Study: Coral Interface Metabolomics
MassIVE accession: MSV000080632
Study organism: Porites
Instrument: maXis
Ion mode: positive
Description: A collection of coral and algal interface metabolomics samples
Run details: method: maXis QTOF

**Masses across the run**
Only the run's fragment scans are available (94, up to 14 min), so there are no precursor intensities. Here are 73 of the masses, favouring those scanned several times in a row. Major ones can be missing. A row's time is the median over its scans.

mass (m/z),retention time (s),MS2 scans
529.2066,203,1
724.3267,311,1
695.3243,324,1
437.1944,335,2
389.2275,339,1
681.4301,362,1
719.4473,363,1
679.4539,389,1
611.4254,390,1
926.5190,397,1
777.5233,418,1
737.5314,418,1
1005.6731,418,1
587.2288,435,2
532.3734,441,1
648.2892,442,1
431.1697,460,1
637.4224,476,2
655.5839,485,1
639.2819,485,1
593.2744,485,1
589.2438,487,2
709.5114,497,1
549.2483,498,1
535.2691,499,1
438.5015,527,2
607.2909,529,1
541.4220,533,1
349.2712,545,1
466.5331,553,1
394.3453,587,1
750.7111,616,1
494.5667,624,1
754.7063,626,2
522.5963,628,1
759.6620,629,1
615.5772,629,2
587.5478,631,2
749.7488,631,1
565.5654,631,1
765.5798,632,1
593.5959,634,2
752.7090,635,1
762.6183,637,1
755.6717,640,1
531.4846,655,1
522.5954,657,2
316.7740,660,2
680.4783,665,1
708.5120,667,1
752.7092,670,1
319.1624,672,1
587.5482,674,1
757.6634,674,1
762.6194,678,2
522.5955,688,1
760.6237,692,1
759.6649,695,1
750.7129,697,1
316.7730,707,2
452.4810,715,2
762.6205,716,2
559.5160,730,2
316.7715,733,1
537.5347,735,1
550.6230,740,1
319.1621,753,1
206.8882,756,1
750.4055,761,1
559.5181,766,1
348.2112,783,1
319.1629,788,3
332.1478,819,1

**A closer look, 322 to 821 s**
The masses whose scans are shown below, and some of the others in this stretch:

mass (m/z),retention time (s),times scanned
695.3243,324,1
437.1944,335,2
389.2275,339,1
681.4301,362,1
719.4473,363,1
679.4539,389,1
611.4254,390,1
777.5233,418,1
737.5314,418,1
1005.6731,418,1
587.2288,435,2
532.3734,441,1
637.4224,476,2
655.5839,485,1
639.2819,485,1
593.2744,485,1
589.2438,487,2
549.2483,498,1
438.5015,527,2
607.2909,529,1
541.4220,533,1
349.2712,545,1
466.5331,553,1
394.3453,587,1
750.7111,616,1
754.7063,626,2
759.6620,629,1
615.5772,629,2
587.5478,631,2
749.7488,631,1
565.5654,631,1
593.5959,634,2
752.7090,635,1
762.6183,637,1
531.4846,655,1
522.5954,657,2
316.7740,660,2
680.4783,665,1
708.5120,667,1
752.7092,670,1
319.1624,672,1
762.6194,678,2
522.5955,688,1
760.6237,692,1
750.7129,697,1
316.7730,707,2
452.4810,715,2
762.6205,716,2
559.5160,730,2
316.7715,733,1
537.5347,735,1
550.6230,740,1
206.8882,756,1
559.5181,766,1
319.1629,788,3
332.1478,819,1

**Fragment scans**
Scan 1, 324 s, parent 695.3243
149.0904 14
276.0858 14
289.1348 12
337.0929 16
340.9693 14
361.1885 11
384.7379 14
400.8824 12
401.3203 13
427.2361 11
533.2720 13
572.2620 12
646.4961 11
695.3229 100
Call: Ion formula probably C33H52NaO14+. This scan alone may not settle the call.

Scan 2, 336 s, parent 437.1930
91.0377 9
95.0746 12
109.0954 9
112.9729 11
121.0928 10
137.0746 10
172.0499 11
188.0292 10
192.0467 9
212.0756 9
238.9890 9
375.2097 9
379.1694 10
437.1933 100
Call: Ion formula probably C24H30NaO6+. Another ion of the same compound would help confirm this.

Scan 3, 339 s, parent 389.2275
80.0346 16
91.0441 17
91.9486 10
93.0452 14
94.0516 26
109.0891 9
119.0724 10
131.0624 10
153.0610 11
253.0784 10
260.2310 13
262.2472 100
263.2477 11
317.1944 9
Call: Low-mass fragments fit 93.0452 C5H5N2+. No confident formula. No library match.

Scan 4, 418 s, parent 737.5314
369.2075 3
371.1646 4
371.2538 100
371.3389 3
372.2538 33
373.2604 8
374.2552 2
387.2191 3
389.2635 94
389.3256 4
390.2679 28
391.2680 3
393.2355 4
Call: Ranked ion formulas (unconfirmed): C41H73N2O9+, score 0.21. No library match.

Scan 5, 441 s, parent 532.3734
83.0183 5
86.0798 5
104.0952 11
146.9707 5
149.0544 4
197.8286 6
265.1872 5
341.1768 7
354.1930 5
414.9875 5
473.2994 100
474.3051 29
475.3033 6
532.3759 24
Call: Tentatively the lipid LPC O-18:0 (C26H56NO6P, [M+Na]+).
Annotated peaks:
m/z 532.3759 C26H56NNaO6P+ precursor
m/z 473.2994 C23H47NaO6P+

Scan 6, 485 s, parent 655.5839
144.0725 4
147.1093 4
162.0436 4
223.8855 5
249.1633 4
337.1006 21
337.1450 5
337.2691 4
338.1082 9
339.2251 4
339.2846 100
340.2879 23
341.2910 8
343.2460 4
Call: Ion formula probably C38H80NaO6+. This scan alone may not settle the call.

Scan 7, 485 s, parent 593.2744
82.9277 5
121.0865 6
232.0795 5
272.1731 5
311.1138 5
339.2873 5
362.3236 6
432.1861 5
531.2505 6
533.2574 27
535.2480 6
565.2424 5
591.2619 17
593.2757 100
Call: Ion formula probably C35H37N4O5+.
Annotated peaks:
m/z 593.2757 C35H37N4O5+ precursor
m/z 565.2424 C33H33N4O5+
m/z 533.2574 C33H33N4O3+
m/z 531.2505 C34H33N3O3+•
m/z 311.1138 C16H15N4O3+
m/z 232.0795 C7H12N4O5+•
m/z 121.0865 C5H13O3+

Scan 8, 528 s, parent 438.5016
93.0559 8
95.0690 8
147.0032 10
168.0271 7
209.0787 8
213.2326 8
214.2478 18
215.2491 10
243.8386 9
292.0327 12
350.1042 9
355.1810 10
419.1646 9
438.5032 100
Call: Ion formula probably C30H64N+. This scan alone may not settle the call.

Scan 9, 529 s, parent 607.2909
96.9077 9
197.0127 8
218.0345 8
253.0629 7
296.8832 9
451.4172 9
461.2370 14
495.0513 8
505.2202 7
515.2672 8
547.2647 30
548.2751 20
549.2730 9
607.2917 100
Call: Ion formula probably C36H39N4O5+. This scan alone may not settle the call.

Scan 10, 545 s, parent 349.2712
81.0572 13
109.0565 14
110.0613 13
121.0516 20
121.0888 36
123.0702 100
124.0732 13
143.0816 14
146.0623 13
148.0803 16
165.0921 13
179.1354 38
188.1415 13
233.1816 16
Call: Low-mass fragments fit 143.0816 C6H11N2O2+. No confident formula. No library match.

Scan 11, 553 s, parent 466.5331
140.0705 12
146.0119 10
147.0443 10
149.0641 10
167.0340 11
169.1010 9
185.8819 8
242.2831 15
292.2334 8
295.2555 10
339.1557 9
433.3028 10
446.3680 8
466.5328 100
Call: Ion formula probably C32H68N+. This scan alone may not settle the call.

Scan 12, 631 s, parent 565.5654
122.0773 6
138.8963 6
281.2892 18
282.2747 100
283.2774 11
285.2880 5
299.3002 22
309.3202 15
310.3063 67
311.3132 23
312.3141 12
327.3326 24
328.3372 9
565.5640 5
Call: Composition C36H73N2O2+; not identified further. This scan alone may not settle the call. Some main peaks are unassigned, so the spectrum may be mixed.

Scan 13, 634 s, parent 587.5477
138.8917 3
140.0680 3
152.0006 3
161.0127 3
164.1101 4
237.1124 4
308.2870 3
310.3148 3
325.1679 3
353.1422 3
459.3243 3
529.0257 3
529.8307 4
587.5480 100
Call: Ion formula probably C36H72N2NaO2+. Another ion of the same compound would help confirm this.

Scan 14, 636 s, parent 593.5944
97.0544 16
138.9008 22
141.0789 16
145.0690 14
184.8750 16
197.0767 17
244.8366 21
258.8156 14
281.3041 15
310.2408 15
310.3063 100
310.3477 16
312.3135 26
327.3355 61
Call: Ion formula probably C38H77N2O2+. This scan alone may not settle the call. Some main peaks are unassigned, so the spectrum may be mixed.

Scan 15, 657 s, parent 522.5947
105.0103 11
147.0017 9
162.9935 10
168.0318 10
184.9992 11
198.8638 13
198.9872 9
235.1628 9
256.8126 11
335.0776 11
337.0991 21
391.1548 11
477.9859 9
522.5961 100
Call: Ion formula probably C36H76N+. This scan alone may not settle the call.

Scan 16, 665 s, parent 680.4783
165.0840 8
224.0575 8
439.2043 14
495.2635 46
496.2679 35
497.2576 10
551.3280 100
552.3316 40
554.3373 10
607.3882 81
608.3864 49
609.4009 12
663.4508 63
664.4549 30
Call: Ion formula probably C42H67NO4P+. Likely class: Organic phosphoric acids and derivatives.
Annotated peaks:
m/z 663.4508 C42H64O4P+
m/z 608.3864 C37H55NO4P+
m/z 607.3882 C38H56O4P+
m/z 551.3280 C34H48O4P+
m/z 495.2635 C30H40O4P+
m/z 439.2043 C26H32O4P+

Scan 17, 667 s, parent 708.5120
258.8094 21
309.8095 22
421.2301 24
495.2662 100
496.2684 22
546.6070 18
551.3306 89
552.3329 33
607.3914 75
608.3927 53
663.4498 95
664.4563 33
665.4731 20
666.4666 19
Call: Neutral losses: C3H6 to 666.4666. No confident formula. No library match.

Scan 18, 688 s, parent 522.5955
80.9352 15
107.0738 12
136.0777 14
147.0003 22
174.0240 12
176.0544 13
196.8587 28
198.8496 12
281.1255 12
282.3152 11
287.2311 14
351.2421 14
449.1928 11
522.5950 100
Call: Ion formula probably C36H76N+. Some main peaks are unassigned, so the spectrum may be mixed.

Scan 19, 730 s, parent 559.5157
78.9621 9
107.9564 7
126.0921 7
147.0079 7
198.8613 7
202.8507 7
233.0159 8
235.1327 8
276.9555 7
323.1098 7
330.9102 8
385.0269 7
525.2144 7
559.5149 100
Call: Ion formula probably C34H68N2NaO2+. Another ion of the same compound would help confirm this.

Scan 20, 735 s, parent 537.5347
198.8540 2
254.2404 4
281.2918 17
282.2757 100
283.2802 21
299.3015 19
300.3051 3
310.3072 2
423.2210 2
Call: Ion formula probably C34H69N2O2+. This scan alone may not settle the call. Some main peaks are unassigned, so the spectrum may be mixed.

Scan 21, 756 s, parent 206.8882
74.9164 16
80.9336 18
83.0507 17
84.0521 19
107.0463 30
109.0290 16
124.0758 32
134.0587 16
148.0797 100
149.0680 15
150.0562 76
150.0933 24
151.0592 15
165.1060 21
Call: No confident formula. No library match.

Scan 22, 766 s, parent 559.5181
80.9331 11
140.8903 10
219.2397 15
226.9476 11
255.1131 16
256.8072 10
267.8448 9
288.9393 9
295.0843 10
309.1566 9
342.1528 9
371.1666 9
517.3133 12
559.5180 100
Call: Ion formula probably C34H68N2NaO2+. Another ion of the same compound would help confirm this.

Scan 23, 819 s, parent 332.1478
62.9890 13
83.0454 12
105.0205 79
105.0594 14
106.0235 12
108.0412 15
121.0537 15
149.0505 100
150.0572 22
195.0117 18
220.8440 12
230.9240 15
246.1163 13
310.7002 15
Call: Ion formula probably C18H22NO5+. This scan alone may not settle the call. Some main peaks are unassigned, so the spectrum may be mixed.

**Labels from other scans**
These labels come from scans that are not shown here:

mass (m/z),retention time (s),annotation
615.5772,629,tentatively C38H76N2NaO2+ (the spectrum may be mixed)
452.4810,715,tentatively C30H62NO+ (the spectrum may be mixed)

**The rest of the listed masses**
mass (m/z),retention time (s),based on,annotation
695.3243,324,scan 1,tentatively C33H52NaO14+
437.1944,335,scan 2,tentatively C24H30NaO6+
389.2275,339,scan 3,unknown
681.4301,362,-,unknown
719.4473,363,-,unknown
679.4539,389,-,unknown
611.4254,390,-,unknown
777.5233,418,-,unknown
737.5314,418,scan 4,unknown
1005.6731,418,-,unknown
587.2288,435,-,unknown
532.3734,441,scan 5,"tentatively LPC O-18:0, C26H56NO6P [M+Na]+"
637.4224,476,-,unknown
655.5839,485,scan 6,tentatively C38H80NaO6+
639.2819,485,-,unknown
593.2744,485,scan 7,tentatively C35H37N4O5+
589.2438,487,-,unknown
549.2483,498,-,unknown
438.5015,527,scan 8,tentatively C30H64N+
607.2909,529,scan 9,tentatively C36H39N4O5+
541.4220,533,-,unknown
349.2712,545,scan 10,unknown
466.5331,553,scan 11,tentatively C32H68N+
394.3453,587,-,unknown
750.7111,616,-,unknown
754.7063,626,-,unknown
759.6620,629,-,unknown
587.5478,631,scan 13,tentatively C36H72N2NaO2+
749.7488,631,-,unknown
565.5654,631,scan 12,probably C36H73N2O2+ (the spectrum may be mixed)
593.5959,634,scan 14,tentatively C38H77N2O2+ (the spectrum may be mixed)
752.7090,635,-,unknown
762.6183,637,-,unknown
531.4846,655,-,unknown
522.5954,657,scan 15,tentatively C36H76N+
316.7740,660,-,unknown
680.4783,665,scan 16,tentatively C42H67NO4P+
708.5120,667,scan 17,unknown
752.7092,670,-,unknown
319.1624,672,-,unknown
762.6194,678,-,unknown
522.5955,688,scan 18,tentatively C36H76N+ (the spectrum may be mixed)
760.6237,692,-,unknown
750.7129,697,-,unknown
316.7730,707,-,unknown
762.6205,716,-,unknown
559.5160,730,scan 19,tentatively C34H68N2NaO2+
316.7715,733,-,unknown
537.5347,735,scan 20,tentatively C34H69N2O2+ (the spectrum may be mixed)
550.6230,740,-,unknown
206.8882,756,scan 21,unknown
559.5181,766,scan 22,tentatively C34H68N2NaO2+
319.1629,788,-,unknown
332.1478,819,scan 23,tentatively C18H22NO5+ (the spectrum may be mixed)